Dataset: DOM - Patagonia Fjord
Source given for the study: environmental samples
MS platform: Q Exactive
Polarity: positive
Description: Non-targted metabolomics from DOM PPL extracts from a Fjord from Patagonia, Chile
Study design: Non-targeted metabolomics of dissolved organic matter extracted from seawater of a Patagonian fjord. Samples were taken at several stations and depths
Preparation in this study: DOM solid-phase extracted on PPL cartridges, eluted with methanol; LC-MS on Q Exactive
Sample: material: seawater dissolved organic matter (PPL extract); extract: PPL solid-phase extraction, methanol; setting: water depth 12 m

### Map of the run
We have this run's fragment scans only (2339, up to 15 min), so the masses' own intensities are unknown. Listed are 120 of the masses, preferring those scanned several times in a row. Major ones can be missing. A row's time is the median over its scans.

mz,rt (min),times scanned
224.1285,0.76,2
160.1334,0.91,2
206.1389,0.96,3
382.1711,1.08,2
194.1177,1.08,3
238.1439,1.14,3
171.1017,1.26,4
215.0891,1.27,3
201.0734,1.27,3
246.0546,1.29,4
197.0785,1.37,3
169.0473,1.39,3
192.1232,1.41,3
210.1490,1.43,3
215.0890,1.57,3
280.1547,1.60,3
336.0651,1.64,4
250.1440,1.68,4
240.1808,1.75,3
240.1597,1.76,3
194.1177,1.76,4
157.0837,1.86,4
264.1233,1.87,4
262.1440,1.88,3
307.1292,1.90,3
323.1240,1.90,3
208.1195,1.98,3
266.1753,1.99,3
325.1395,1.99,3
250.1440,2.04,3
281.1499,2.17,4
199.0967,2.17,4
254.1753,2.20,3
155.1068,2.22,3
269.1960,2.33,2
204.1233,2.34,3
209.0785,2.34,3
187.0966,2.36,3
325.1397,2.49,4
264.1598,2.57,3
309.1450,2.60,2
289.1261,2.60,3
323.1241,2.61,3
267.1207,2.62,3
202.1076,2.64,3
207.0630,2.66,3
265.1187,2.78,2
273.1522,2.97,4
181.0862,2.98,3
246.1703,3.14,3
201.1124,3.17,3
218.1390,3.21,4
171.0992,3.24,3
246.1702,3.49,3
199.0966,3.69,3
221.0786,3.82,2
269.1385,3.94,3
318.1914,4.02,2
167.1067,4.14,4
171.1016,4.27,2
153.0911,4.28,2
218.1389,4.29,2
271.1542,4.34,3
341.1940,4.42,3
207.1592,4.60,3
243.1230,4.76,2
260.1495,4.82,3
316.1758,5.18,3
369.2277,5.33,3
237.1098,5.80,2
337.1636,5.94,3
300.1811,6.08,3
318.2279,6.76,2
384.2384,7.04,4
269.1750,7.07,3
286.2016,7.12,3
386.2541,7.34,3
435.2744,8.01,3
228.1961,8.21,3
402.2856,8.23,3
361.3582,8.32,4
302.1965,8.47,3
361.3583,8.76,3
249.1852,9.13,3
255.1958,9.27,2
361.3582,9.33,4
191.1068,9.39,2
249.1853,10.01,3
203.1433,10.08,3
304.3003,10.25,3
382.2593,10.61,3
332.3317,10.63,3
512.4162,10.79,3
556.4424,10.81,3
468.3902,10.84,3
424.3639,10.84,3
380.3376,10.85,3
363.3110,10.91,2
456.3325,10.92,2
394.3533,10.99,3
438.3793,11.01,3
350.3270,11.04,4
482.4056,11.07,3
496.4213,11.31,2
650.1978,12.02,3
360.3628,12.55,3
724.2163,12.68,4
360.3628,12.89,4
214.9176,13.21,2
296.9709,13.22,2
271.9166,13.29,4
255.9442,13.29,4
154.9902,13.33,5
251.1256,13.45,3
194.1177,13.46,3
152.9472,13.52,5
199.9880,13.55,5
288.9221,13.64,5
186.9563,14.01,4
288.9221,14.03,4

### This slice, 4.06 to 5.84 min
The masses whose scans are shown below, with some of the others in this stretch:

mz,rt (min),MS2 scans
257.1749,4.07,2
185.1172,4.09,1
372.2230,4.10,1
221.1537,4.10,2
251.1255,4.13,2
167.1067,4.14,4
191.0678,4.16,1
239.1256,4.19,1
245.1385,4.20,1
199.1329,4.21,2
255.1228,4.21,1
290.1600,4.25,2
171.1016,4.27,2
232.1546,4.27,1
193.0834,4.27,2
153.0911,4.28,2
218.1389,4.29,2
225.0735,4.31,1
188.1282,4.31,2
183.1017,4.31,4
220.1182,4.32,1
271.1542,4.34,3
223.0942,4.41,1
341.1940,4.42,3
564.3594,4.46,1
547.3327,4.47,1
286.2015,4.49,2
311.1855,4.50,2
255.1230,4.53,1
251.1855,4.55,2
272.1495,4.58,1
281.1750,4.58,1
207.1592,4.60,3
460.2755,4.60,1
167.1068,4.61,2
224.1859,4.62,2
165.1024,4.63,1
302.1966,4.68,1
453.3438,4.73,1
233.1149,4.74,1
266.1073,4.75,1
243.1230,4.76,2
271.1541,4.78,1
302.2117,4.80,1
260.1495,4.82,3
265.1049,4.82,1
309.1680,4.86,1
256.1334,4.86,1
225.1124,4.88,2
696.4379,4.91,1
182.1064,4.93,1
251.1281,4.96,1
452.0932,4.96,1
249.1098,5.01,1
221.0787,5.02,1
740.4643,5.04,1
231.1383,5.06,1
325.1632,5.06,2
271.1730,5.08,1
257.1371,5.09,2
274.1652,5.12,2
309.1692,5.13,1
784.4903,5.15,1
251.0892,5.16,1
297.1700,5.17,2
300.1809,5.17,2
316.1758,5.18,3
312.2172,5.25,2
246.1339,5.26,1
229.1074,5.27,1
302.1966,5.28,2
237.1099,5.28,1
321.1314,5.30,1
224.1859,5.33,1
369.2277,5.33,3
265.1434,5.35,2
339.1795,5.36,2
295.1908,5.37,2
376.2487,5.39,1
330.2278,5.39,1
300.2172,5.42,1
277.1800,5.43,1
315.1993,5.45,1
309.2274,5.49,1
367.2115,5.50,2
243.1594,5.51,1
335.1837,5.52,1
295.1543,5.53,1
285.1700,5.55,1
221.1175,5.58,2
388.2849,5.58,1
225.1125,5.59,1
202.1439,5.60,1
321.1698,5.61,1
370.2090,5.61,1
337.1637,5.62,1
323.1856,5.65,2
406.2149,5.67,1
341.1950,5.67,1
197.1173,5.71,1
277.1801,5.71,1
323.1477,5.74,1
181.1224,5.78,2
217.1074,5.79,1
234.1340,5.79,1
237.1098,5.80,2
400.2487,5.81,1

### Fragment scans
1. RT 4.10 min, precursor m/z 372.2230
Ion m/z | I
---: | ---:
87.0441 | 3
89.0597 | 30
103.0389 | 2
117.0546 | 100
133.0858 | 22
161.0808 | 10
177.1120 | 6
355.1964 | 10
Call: [M+NH4]+ of C15H30O9, probably COC(=O)COCCOCCOCCOCCOCCOCCO. (p = 0.73).
Fragment ions:
- 89.0597 C4H9O2+ (piece *CCOCCO)
- 117.0546 C5H9O3+
- 161.0808 C7H13O4+
- 177.1120 C8H17O4+ (piece *CCOCCOCCOCCO)
- 355.1964 C15H31O9+ loss of NH3
Ranked candidates for C15H30O9 [M+NH4]+:
- COC(=O)COCCOCCOCCOCCOCCOCCO (0.73)
- O=C(O)CCOCCOCCOCCOCCOCCOCCO (0.05)
- something else (0.22)

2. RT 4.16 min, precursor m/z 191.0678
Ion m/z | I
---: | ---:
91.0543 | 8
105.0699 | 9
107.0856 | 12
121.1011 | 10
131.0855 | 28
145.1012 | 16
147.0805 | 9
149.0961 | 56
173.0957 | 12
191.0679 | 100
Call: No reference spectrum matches. No confident formula. Small ions: 107.0856 C8H11+, 105.0699 C8H9+, 91.0543 C7H7+.

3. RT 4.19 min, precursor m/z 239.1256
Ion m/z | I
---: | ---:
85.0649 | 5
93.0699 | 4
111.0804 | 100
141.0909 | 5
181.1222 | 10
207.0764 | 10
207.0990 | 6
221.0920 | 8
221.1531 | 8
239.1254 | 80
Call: Ion C11H20NaO4+, likely [M+Na]+ of C11H20O4; structure open. Another ion of the same compound would help confirm this. (p = 0.83).
Fragment ions:
- 85.0649 C5H9O+ loss of C6H11NaO3
- 93.0699 C7H9+
- 111.0804 C7H11O+ loss of C4H9NaO3
- 141.0909 C8H13O2+ loss of C3H7NaO2
- 181.1222 C11H17O2+
- 207.0990 C10H16NaO3+ loss of CH4O
- 239.1254 C11H20NaO4+ precursor

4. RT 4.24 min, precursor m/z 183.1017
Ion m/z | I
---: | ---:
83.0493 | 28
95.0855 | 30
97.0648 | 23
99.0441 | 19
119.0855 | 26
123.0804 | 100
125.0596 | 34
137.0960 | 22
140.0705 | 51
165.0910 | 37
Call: Ion C10H15O3+, likely [M+H]+ of C10H14O3; structure open. (p = 0.81).
Fragment ions:
- 83.0493 C5H7O+ loss of C5H8O2
- 95.0855 C7H11+ loss of C3H4O3
- 97.0648 C6H9O+ loss of C4H6O2
- 99.0441 C5H7O2+ loss of C5H8O
- 119.0855 C9H11+ loss of CH2O2 + H2O
- 125.0596 C7H9O2+ loss of C3H6O
- 137.0960 C9H13O+ loss of CH2O2
- 165.0910 C10H13O2+ loss of H2O

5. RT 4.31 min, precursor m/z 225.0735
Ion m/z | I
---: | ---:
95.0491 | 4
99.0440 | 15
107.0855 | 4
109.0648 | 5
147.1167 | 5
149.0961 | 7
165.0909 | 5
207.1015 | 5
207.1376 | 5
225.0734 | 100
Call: Tentative composition C9H14NaO5+. (p = 0.54).
Fragment ions:
- 95.0491 C6H7O+ loss of C3H7NaO4
- 99.0440 C5H7O2+ loss of C4H7NaO3
- 107.0855 C8H11+ loss of CH3NaO5
- 109.0648 C7H9O+ loss of C2H5NaO4
- 225.0734 C9H14NaO5+ precursor

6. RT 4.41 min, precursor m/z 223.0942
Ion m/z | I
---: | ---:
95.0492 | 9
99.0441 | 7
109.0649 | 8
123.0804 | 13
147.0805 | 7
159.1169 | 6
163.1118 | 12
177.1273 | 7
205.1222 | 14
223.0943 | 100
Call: Ion C10H16NaO4+, likely [M+Na]+ of C10H16O4; structure open. This scan alone may not settle the call. (p = 0.71).
Fragment ions:
- 95.0492 C6H7O+ loss of C4H9NaO3
- 99.0441 C5H7O2+ loss of C5H9NaO2
- 109.0649 C7H9O+ loss of C3H7NaO3
- 147.0805 C10H11O+
- 223.0943 C10H16NaO4+ precursor

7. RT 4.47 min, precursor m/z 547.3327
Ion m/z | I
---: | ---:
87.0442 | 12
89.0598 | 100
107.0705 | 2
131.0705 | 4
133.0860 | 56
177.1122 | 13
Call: [M+H]+ of C24H50O13, probably dodecaethylene glycol, OCCOCCOCCOCCOCCOCCOCCOCCOCCOCCOCCOCCO. (p = 0.84). Likely class: Organooxygen compounds.
Fragment ions:
- 87.0442 C4H7O2+
- 89.0598 C4H9O2+ (piece *CCOCCO)
- 177.1122 C8H17O4+ (piece *CCOCCOCCOCCO)
Ranked candidates for C24H50O13 [M+H]+:
- dodecaethylene glycol, OCCOCCOCCOCCOCCOCCOCCOCCOCCOCCOCCOCCO (0.84)
- something else (0.16)

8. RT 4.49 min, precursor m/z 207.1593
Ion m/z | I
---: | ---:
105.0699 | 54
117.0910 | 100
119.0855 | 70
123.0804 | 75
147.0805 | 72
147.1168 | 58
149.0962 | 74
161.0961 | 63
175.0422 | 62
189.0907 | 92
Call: Tentative composition C10H23O4+.

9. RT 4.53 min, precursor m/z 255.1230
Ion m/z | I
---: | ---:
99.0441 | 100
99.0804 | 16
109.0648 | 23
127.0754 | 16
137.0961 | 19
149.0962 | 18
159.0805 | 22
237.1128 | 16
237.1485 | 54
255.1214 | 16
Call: Tentative composition C13H19O5+. (p = 0.59).
Fragment ions:
- 99.0441 C5H7O2+ loss of C8H12O3
- 99.0804 C6H11O+ loss of C7H8O4
- 109.0648 C7H9O+ loss of C6H10O4
- 127.0754 C7H11O2+ loss of C6H8O3
- 137.0961 C9H13O+ loss of C4H6O4
- 159.0805 C11H11O+
- 237.1128 C13H17O4+ loss of H2O
- 255.1214 C13H19O5+ precursor

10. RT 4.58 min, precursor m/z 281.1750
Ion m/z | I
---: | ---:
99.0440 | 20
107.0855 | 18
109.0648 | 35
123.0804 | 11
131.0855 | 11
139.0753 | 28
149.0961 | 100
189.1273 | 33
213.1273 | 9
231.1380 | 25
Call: Ion C16H25O4+, likely [M+H]+ of C16H24O4; structure open. (p = 0.77).
Fragment ions:
- 99.0440 C5H7O2+ loss of C11H18O2
- 107.0855 C8H11+ loss of C8H14O4
- 109.0648 C7H9O+ loss of C9H16O3
- 131.0855 C10H11+ loss of C6H14O4
- 139.0753 C8H11O2+ loss of C8H14O2
- 189.1273 C13H17O+ loss of C3H8O3
- 213.1273 C15H17O+
- 231.1380 C15H19O2+

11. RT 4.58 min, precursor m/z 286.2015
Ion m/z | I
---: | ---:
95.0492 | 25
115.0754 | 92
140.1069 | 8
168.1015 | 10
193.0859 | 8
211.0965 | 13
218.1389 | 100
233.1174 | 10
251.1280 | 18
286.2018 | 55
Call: Tentative composition C15H28NO4+. (p = 0.77).
Fragment ions:
- 95.0492 C6H7O+ loss of C9H21NO3
- 115.0754 C6H11O2+ loss of C9H17NO2
- 140.1069 C8H14NO+ loss of C7H14O3
- 168.1015 C9H14NO2+ loss of C6H14O2
- 218.1389 C10H20NO4+ loss of C5H8
- 286.2018 C15H28NO4+ precursor

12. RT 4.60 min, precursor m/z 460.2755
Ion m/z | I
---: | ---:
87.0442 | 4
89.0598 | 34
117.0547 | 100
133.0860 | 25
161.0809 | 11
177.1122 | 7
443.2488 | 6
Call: [M+NH4]+ of C19H38O11, probably COC(=O)COCCOCCOCCOCCOCCOCCOCCOCCO. (p = 0.74).
Fragment ions:
- 89.0598 C4H9O2+ (piece *CCOCCO)
- 117.0547 C5H9O3+
- 161.0809 C7H13O4+
- 177.1122 C8H17O4+ (piece *CCOCCOCCOCCO)
- 443.2488 C19H39O11+ loss of NH3
Ranked candidates for C19H38O11 [M+NH4]+:
- COC(=O)COCCOCCOCCOCCOCCOCCOCCOCCO (0.74)
- O=C(O)CCOCCOCCOCCOCCOCCOCCOCCOCCO (0.05)
- something else (0.21)

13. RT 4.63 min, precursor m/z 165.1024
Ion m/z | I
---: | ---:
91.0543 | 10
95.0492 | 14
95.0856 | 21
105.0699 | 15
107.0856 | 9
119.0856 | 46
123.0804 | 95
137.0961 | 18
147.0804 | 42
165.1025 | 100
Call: Ion C9H13N2O+, likely [M+H]+ of C9H12N2O; structure open. (p = 0.78).
Fragment ions:
- 91.0543 C7H7+ loss of C2H6N2O
- 95.0492 C6H7O+ loss of C3H6N2
- 95.0856 C7H11+ loss of C2H2N2O
- 105.0699 C8H9+ loss of CH4N2O
- 107.0856 C8H11+ loss of CH2N2O
- 165.1025 C9H13N2O+ precursor

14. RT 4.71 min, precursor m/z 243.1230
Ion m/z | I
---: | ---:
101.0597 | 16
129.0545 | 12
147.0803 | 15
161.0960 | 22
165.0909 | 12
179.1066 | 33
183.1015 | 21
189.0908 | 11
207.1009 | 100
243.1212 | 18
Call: Ion C12H19O5+, likely [M+H]+ of C12H18O5; structure open. (p = 0.83).
Fragment ions:
- 101.0597 C5H9O2+ loss of C7H10O3
- 129.0545 C6H9O3+ loss of C6H10O2
- 147.0803 C10H11O+
- 161.0960 C11H13O+
- 165.0909 C10H13O2+ loss of C2H6O3
- 179.1066 C11H15O2+ loss of CH2O2 + H2O
- 183.1015 C10H15O3+ loss of C2H4O2
- 189.0908 C12H13O2+ loss of 3 H2O
- 207.1009 C12H15O3+ loss of 2 H2O
- 243.1212 C12H19O5+ precursor

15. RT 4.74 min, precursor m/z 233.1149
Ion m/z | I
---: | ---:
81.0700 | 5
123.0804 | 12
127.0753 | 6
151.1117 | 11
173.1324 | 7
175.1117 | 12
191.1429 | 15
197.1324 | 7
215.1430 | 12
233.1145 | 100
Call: Ion C12H18NaO3+, likely [M+Na]+ of C12H18O3; structure open. (p = 0.78).
Fragment ions:
- 81.0700 C6H9+ loss of C6H9NaO3
- 127.0753 C7H11O2+ loss of C5H7NaO
- 151.1117 C10H15O+ loss of C2H3NaO2
- 175.1117 C12H15O+
- 233.1145 C12H18NaO3+ precursor

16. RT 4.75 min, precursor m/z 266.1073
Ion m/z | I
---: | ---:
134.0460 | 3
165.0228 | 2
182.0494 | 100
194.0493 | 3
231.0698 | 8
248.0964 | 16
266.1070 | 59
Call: [M+H]+ of C11H15N5OS, probably CSc1nc(NCC=C(C)CO)c2[nH]cnc2n1. (p = 0.80).
Fragment ions:
- 182.0494 C6H8N5S+ (piece *Nc1nc(SC)nc2nc[nH]c12)
- 231.0698 C11H11N4S+ loss of H2O + NH3
- 248.0964 C11H14N5S+ loss of H2O
- 266.1070 C11H16N5OS+ precursor
Ranked candidates for C11H15N5OS [M+H]+:
- CSc1nc(NCC=C(C)CO)c2[nH]cnc2n1 (0.80)
- something else (0.20)

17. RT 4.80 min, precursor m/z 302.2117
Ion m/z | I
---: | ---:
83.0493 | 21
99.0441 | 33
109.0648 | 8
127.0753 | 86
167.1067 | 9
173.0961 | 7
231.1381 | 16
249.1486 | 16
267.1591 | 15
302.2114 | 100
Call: Tentative composition C19H28NO2+. (p = 0.65).
Fragment ions:
- 83.0493 C5H7O+
- 99.0441 C5H7O2+
- 109.0648 C7H9O+ loss of C12H19NO
- 127.0753 C7H11O2+ loss of C12H17N
- 167.1067 C10H15O2+ loss of C9H13N
- 173.0961 C12H13O+ loss of C7H15NO
- 231.1381 C15H19O2+ loss of C4H9N
- 302.2114 C19H28NO2+ precursor

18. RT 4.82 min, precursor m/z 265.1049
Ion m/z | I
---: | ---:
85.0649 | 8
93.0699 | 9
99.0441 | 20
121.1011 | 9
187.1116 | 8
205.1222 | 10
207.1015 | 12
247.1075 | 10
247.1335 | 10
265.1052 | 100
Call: Comes out with scan 14, and the two masses fit one molecule, C12H18O5, as [M+H]+ there and [M+Na]+ here. That would make the ion C12H18NaO5+.
Fragment ions:
- 85.0649 C5H9O+ loss of C7H9NaO4
- 93.0699 C7H9+ loss of C5H9NaO5
- 99.0441 C5H7O2+ loss of C7H11NaO3
- 207.1015 C12H15O3+
- 265.1052 C12H18NaO5+ precursor

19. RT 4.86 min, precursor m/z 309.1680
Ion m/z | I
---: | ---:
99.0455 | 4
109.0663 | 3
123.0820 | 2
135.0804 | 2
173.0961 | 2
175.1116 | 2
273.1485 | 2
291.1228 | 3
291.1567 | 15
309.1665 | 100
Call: Tentative composition C15H26NaO5+. Another ion of the same compound would help confirm this. (p = 0.72).
Fragment ions:
- 173.0961 C12H13O+
- 175.1116 C12H15O+
- 291.1567 C15H24NaO4+ loss of H2O
- 309.1665 C15H26NaO5+ precursor

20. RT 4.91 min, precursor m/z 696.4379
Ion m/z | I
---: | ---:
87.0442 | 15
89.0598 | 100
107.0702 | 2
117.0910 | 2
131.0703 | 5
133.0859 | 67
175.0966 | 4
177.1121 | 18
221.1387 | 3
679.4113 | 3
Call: [M+NH4]+ of C30H62O16, probably HO-PEG15-OH, OCCOCCOCCOCCOCCOCCOCCOCCOCCOCCOCCOCCOCCOCCOCCO. (p = 0.89).
Fragment ions:
- 87.0442 C4H7O2+
- 89.0598 C4H9O2+ (piece *CCOCCO)
- 131.0703 C6H11O3+
- 177.1121 C8H17O4+ (piece *CCOCCOCCOCCO)
Ranked candidates for C30H62O16 [M+NH4]+:
- HO-PEG15-OH, OCCOCCOCCOCCOCCOCCOCCOCCOCCOCCOCCOCCOCCOCCOCCO (0.89)
- something else (0.11)

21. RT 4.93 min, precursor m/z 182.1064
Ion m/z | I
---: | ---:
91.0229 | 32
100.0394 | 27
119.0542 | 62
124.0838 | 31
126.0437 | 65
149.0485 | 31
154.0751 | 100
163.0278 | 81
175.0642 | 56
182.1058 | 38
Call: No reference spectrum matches. No confident formula. Neutral losses: C2H4 to 154.0751, C4H8 to 126.0437.

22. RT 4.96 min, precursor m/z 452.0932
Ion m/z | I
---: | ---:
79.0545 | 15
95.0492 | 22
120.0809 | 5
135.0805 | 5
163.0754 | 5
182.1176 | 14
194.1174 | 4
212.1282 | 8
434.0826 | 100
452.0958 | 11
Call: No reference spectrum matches. Ranked ion formulas (unconfirmed): C14H24NNaO12P+ 0.51; C18H18N3O11+ 0.20; C25H19NNaO4S+ 0.10. Top candidate: [M+Na]+ of C14H24NO12P. Assuming C14H24NNaO12P+: fragment formulas: 434.0826 C14H22NNaO11P+, 212.1282 C11H18NO3+, 194.1174 C11H16NO2+, 182.1176 C10H16NO2+, 163.0754 C10H11O2+, 120.0809 C8H10N+, 95.0492 C6H7O+, 79.0545 C6H7+. Neutral losses: H2O to 434.0826.

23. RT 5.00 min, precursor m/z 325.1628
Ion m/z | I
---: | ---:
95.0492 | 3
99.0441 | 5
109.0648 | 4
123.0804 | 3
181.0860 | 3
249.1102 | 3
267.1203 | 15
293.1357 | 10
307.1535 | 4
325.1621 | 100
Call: Tentative composition C15H26NaO6+. Another ion of the same compound would help confirm this. (p = 0.76).
Fragment ions:
- 95.0492 C6H7O+
- 99.0441 C5H7O2+
- 109.0648 C7H9O+
- 181.0860 C10H13O3+
- 249.1102 C12H18NaO4+ loss of C3H8O2
- 267.1203 C12H20NaO5+ loss of C3H6O
- 293.1357 C14H22NaO5+ loss of CH4O
- 325.1621 C15H26NaO6+ precursor

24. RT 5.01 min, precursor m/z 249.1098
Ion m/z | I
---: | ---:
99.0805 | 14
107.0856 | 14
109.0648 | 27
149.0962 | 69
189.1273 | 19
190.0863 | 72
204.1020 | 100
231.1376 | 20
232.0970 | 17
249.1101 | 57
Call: Composition C12H18NaO4+; not identified further. This scan alone may not settle the call. Much of the strong signal is not assigned to this ion.

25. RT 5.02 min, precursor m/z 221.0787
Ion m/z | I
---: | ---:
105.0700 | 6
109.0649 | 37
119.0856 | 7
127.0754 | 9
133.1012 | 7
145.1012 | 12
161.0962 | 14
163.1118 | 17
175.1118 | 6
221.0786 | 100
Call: Ion C10H14NaO4+, likely [M+Na]+ of C10H14O4; structure open. (p = 0.88).
Fragment ions:
- 105.0700 C8H9+ loss of C2H5NaO4
- 109.0649 C7H9O+ loss of C3H5NaO3
- 119.0856 C9H11+ loss of CH3NaO4
- 127.0754 C7H11O2+ loss of C3H3NaO2
- 221.0786 C10H14NaO4+ precursor

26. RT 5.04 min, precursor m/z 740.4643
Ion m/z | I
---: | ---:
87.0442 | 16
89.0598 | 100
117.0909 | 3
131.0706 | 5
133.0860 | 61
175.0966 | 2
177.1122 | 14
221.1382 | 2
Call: [M+NH4]+ of C32H66O17, probably HO-PEG16-OH, OCCOCCOCCOCCOCCOCCOCCOCCOCCOCCOCCOCCOCCOCCOCCOCCO. (p = 0.84).
Fragment ions:
- 87.0442 C4H7O2+
- 89.0598 C4H9O2+ (piece *CCOCCO)
- 131.0706 C6H11O3+
- 177.1122 C8H17O4+ (piece *CCOCCOCCOCCO)
Ranked candidates for C32H66O17 [M+NH4]+:
- HO-PEG16-OH, OCCOCCOCCOCCOCCOCCOCCOCCOCCOCCOCCOCCOCCOCCOCCOCCO (0.84)
- something else (0.16)

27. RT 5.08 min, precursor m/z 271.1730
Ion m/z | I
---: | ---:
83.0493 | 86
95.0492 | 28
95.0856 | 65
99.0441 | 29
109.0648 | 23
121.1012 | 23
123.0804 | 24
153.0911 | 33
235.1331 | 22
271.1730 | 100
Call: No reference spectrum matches. Ranked ion formulas (unconfirmed): C15H27O2S+ 0.72. Assuming C15H27O2S+: assigned ions: 153.0911 C9H13O2+, 109.0648 C7H9O+, 99.0441 C5H7O2+, 95.0856 C7H11+, 95.0492 C6H7O+, 83.0493 C5H7O+.

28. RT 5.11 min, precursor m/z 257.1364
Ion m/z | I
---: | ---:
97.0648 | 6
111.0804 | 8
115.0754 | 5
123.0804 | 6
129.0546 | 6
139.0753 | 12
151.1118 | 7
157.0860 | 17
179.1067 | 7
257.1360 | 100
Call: Ion C11H22NaO5+, likely [M+Na]+ of C11H22O5; structure open. Another ion of the same compound would help confirm this. (p = 0.80).
Fragment ions:
- 97.0648 C6H9O+
- 111.0804 C7H11O+
- 115.0754 C6H11O2+ loss of C5H11NaO3
- 129.0546 C6H9O3+
- 139.0753 C8H11O2+
- 151.1118 C10H15O+
- 157.0860 C8H13O3+
- 179.1067 C11H15O2+
- 257.1360 C11H22NaO5+ precursor

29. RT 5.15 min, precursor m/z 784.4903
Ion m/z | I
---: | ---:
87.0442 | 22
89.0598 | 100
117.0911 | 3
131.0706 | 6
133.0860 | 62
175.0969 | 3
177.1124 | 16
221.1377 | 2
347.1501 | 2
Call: [M+NH4]+ of C34H70O18, probably HO-PEG17-OH, OCCOCCOCCOCCOCCOCCOCCOCCOCCOCCOCCOCCOCCOCCOCCOCCOCCO. (p = 0.87).
Fragment ions:
- 87.0442 C4H7O2+
- 89.0598 C4H9O2+ (piece *CCOCCO)
- 131.0706 C6H11O3+
- 177.1124 C8H17O4+ (piece *CCOCCOCCOCCO)
Ranked candidates for C34H70O18 [M+NH4]+:
- HO-PEG17-OH, OCCOCCOCCOCCOCCOCCOCCOCCOCCOCCOCCOCCOCCOCCOCCOCCOCCO (0.87)
- something else (0.13)

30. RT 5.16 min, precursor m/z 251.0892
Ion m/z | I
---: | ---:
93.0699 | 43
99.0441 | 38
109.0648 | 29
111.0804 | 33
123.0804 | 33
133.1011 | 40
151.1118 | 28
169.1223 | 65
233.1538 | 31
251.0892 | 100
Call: Ion C11H16NaO5+, likely [M+Na]+ of C11H16O5; structure open. (p = 0.90).
Fragment ions:
- 93.0699 C7H9+ loss of C4H7NaO5
- 99.0441 C5H7O2+ loss of C6H9NaO3
- 109.0648 C7H9O+ loss of C4H7NaO4
- 111.0804 C7H11O+ loss of C4H5NaO4
- 251.0892 C11H16NaO5+ precursor

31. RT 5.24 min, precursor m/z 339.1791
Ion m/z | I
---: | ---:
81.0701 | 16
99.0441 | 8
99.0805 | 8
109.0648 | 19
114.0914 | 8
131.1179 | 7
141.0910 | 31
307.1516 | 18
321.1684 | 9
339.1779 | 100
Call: Tentative composition C16H28NaO6+. This scan alone may not settle the call. (p = 0.70).
Fragment ions:
- 81.0701 C6H9+
- 99.0441 C5H7O2+
- 99.0805 C6H11O+
- 109.0648 C7H9O+
- 141.0910 C8H13O2+ loss of C8H15NaO4
- 307.1516 C15H24NaO5+ loss of CH4O
- 339.1779 C16H28NaO6+ precursor

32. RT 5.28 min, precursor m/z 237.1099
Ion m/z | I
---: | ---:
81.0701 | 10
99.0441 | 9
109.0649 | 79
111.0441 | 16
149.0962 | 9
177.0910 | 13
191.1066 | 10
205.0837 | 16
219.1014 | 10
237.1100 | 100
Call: Ion C11H18NaO4+, likely [M+Na]+ of C11H18O4; structure open. (p = 0.75).
Fragment ions:
- 81.0701 C6H9+ loss of C5H9NaO4
- 99.0441 C5H7O2+ loss of C6H11NaO2
- 109.0649 C7H9O+ loss of C4H9NaO3
- 111.0441 C6H7O2+ loss of C5H11NaO2
- 177.0910 C11H13O2+
- 205.0837 C10H14NaO3+ loss of CH4O
- 237.1100 C11H18NaO4+ precursor

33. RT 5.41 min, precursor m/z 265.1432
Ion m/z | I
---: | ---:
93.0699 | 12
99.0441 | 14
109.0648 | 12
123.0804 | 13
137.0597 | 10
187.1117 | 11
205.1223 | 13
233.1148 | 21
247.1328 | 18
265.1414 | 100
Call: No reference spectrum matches. No confident formula. Neutral losses: H2O to 247.1328, C2H4O2 to 205.1223. Small ions: 137.0597 C8H9O2+, 109.0648 C7H9O+, 99.0441 C5H7O2+, 93.0699 C7H9+.

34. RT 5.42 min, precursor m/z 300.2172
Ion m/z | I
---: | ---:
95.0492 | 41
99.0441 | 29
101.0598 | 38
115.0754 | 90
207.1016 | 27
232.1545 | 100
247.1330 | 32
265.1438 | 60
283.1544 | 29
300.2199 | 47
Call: Tentative composition C16H30NO4+. (p = 0.77).
Fragment ions:
- 95.0492 C6H7O+
- 99.0441 C5H7O2+
- 101.0598 C5H9O2+ loss of C11H21NO2
- 115.0754 C6H11O2+ loss of C10H19NO2
- 232.1545 C11H22NO4+ loss of C5H8
- 300.2199 C16H30NO4+ precursor

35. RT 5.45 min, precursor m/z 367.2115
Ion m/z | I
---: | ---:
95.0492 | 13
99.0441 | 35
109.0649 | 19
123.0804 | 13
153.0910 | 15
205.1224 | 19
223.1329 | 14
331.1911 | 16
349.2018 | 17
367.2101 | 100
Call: Composition C20H31O6+; not identified further. This scan alone may not settle the call. (p = 0.96).
Fragment ions:
- 95.0492 C6H7O+
- 99.0441 C5H7O2+
- 109.0649 C7H9O+
- 153.0910 C9H13O2+
- 205.1224 C13H17O2+ loss of C7H14O4
- 223.1329 C13H19O3+ loss of C7H12O3
- 331.1911 C20H27O4+ loss of 2 H2O
- 349.2018 C20H29O5+ loss of H2O
- 367.2101 C20H31O6+ precursor

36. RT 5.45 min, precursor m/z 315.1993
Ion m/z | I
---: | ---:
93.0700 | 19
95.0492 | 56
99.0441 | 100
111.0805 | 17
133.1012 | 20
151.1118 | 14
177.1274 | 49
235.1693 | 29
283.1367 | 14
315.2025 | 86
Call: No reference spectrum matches. Ranked ion formulas (unconfirmed): C17H31O3S+ 0.43. Small ions: 151.1118 C10H15O+, 111.0805 C7H11O+, 99.0441 C5H7O2+, 95.0492 C6H7O+, 93.0700 C7H9+.

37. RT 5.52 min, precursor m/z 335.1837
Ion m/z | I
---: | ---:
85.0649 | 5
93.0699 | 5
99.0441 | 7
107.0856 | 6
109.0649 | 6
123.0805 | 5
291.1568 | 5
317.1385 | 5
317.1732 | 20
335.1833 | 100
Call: Ion C17H28NaO5+, likely [M+Na]+ of C17H28O5; structure open. Another ion of the same compound would help confirm this. (p = 0.76).
Fragment ions:
- 85.0649 C5H9O+
- 93.0699 C7H9+
- 99.0441 C5H7O2+
- 107.0856 C8H11+
- 109.0649 C7H9O+
- 291.1568 C15H24NaO4+ loss of C2H4O
- 317.1732 C17H26NaO4+ loss of H2O
- 335.1833 C17H28NaO5+ precursor

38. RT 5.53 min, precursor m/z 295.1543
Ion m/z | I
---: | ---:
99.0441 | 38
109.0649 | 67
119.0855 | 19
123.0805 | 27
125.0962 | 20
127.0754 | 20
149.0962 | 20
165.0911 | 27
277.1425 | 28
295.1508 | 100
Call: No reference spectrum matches. No confident formula. Neutral losses: H2O to 277.1425. Small ions: 165.0911 C10H13O2+, 127.0754 C7H11O2+, 125.0962 C8H13O+, 119.0855 C9H11+, 109.0649 C7H9O+, 99.0441 C5H7O2+.

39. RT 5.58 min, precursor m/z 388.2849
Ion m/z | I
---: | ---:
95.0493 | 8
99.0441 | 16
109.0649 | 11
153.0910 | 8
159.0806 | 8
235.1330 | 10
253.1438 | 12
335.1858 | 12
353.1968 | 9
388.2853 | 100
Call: Tentative composition C24H38NO3+. (p = 0.73).
Fragment ions:
- 95.0493 C6H7O+
- 99.0441 C5H7O2+
- 109.0649 C7H9O+
- 153.0910 C9H13O2+
- 159.0806 C11H11O+
- 235.1330 C14H19O3+ loss of C10H19N
- 388.2853 C24H38NO3+ precursor

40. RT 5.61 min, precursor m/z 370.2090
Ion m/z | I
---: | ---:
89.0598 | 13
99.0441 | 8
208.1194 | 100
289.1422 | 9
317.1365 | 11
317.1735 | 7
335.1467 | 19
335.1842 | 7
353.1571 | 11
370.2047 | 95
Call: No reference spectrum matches. No confident formula. Small ions: 99.0441 C5H7O2+, 89.0598 C4H9O2+.

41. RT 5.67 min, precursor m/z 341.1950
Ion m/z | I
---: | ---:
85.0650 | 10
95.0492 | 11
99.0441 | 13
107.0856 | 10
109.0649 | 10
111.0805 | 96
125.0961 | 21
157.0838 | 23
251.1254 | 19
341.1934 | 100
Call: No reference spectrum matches. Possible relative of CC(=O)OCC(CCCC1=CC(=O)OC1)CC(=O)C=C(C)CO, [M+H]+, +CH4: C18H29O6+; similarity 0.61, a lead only. Ranked ion formulas (unconfirmed): C17H26N4NaO2+ 0.09. Small ions: 125.0961 C8H13O+, 111.0805 C7H11O+, 109.0649 C7H9O+, 107.0856 C8H11+, 99.0441 C5H7O2+, 95.0492 C6H7O+, 85.0650 C5H9O+.

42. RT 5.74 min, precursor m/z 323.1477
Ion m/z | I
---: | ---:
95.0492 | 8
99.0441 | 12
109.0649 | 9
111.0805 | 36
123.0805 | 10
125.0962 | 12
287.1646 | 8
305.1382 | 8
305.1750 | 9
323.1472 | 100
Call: Tentative composition C15H24NaO6+. Another ion of the same compound would help confirm this. (p = 0.85).
Fragment ions:
- 95.0492 C6H7O+
- 99.0441 C5H7O2+
- 109.0649 C7H9O+
- 111.0805 C7H11O+
- 125.0962 C8H13O+ loss of C7H11NaO5
- 323.1472 C15H24NaO6+ precursor

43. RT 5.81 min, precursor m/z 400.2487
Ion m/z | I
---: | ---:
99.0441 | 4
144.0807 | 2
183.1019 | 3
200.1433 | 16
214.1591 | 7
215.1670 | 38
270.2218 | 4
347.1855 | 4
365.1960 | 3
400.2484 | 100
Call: Tentative composition C24H34NO4+. (p = 0.65).
Fragment ions:
- 99.0441 C5H7O2+
- 144.0807 C10H10N+
- 183.1019 C10H15O3+
- 200.1433 C14H18N+
- 214.1591 C15H20N+ loss of C9H14O4
- 215.1670 C15H21N+•
- 270.2218 C19H28N+ loss of C5H6O4
- 400.2484 C24H34NO4+ precursor

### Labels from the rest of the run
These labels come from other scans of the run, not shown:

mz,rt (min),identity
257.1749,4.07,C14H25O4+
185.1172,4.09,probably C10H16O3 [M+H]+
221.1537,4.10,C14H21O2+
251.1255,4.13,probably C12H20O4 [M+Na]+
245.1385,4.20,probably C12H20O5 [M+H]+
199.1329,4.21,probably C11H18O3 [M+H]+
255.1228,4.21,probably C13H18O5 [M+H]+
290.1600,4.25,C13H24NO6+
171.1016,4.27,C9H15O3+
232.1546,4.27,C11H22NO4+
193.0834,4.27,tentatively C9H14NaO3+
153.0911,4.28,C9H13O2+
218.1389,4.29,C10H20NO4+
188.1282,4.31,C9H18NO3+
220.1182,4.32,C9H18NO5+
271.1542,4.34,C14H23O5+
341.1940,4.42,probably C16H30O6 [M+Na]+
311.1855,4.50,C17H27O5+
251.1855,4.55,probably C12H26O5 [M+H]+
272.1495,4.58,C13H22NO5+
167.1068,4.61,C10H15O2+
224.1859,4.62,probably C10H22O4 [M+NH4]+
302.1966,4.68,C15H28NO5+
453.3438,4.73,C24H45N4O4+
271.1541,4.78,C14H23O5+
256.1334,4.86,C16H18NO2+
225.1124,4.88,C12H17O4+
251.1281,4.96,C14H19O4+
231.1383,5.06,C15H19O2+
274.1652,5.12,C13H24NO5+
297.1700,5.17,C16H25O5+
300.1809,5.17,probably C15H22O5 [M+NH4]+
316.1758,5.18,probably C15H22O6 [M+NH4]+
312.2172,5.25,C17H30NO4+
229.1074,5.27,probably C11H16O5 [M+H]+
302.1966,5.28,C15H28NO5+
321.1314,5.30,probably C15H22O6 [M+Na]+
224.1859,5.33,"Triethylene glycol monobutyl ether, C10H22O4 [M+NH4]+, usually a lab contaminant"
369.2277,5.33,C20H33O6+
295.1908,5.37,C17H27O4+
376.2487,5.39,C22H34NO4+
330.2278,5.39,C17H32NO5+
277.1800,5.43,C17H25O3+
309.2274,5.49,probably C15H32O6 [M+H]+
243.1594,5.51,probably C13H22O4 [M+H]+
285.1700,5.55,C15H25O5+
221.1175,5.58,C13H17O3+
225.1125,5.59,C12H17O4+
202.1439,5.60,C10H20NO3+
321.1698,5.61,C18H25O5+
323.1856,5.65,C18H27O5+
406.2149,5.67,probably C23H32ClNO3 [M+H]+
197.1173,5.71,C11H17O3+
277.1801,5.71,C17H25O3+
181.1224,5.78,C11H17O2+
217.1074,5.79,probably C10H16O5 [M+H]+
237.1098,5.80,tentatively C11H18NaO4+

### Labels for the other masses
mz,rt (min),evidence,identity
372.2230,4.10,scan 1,"likely COC(=O)COCCOCCOCCOCCOCCOCCO, C15H30O9 [M+NH4]+, usually a lab contaminant"
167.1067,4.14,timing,probably [M+H-H2O]+ of the molecule that gives 185.1172 (C10H16O3)
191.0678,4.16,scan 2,unknown
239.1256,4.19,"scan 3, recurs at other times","probably C11H20O4 [M+Na]+ (perhaps background, or a peak's tail)"
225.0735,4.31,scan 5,tentatively C9H14NaO5+
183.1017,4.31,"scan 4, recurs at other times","probably C10H14O3 [M+H]+ (perhaps background, or a peak's tail)"
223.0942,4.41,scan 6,probably C10H16O4 [M+Na]+
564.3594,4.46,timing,"probably [M+NH4]+ of the molecule that gives 547.3327 (likely dodecaethylene glycol), usually a lab contaminant"
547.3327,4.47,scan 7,"likely dodecaethylene glycol, C24H50O13 [M+H]+, usually a lab contaminant"
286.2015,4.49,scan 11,tentatively C15H28NO4+
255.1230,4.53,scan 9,tentatively C13H19O5+
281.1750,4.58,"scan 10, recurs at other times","probably C16H24O4 [M+H]+ (perhaps background, or a peak's tail)"
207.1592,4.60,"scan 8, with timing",probably [M+H]+ of the molecule that gives 224.1859 (C10H22O4)
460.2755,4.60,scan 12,"likely COC(=O)COCCOCCOCCOCCOCCOCCOCCOCCO, C19H38O11 [M+NH4]+, usually a lab contaminant"
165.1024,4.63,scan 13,probably C9H12N2O [M+H]+
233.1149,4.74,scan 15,probably C12H18O3 [M+Na]+
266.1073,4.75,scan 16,"likely CSc1nc(NCC=C(C)CO)c2[nH]cnc2n1, C11H15N5OS [M+H]+"
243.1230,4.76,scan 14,probably C12H18O5 [M+H]+
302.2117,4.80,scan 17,tentatively C19H28NO2+
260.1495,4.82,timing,probably [M+NH4]+ of the molecule that gives 243.1230 (C12H18O5)
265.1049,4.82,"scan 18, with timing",probably [M+Na]+ of the molecule that gives 243.1230 (C12H18O5)
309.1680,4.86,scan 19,tentatively C15H26NaO5+
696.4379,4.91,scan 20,"likely HO-PEG15-OH, C30H62O16 [M+NH4]+, usually a lab contaminant"
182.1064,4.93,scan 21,unknown
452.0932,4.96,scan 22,unknown
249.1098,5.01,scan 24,probably C12H18NaO4+ (the spectrum may be mixed)
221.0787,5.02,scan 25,probably C10H14O4 [M+Na]+
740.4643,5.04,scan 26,"likely HO-PEG16-OH, C32H66O17 [M+NH4]+, usually a lab contaminant"
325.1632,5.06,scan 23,tentatively C15H26NaO6+
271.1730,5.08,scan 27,unknown
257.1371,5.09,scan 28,probably C11H22O5 [M+Na]+
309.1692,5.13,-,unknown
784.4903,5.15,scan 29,"likely HO-PEG17-OH, C34H70O18 [M+NH4]+, usually a lab contaminant"
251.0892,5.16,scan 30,probably C11H16O5 [M+Na]+
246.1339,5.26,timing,probably [M+NH4]+ of the molecule that gives 229.1074 (C11H16O5)
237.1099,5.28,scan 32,probably C11H18O4 [M+Na]+
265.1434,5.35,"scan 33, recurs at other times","unknown (perhaps background, or a peak's tail)"
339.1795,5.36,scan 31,tentatively C16H28NaO6+
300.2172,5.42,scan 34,tentatively C16H30NO4+
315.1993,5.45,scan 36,unknown
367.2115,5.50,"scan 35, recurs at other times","probably C20H31O6+ (perhaps background, or a peak's tail)"
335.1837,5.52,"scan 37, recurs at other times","probably C17H28O5 [M+Na]+ (perhaps background, or a peak's tail)"
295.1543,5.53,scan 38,unknown
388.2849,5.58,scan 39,tentatively C24H38NO3+
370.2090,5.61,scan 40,unknown
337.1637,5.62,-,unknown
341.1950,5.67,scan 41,unknown
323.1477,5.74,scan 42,tentatively C15H24NaO6+
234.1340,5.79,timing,probably [M+NH4]+ of the molecule that gives 217.1074 (C10H16O5)
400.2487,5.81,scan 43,tentatively C24H34NO4+

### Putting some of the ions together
- At 4.09 min, 2 masses probably come from one molecule, C10H16O3: 185.1172 [M+H]+ and 167.1067 [M+H-H2O]+.
- At 4.47 min, 2 masses probably come from one molecule, likely dodecaethylene glycol (C24H50O13), usually a lab contaminant: 547.3327 [M+H]+ and 564.3594 [M+NH4]+.
- At 4.62 min, 2 masses probably come from one molecule, C10H22O4: 224.1859 [M+NH4]+ and 207.1592 [M+H]+.
- At 4.76 min, 3 masses probably come from one molecule, C12H18O5: 243.1230 [M+H]+, 265.1049 [M+Na]+ and 260.1495 [M+NH4]+.
- At 5.27 min, 2 masses probably come from one molecule, C11H16O5: 229.1074 [M+H]+ and 246.1339 [M+NH4]+.
- At 5.79 min, 2 masses probably come from one molecule, C10H16O5: 217.1074 [M+H]+ and 234.1340 [M+NH4]+.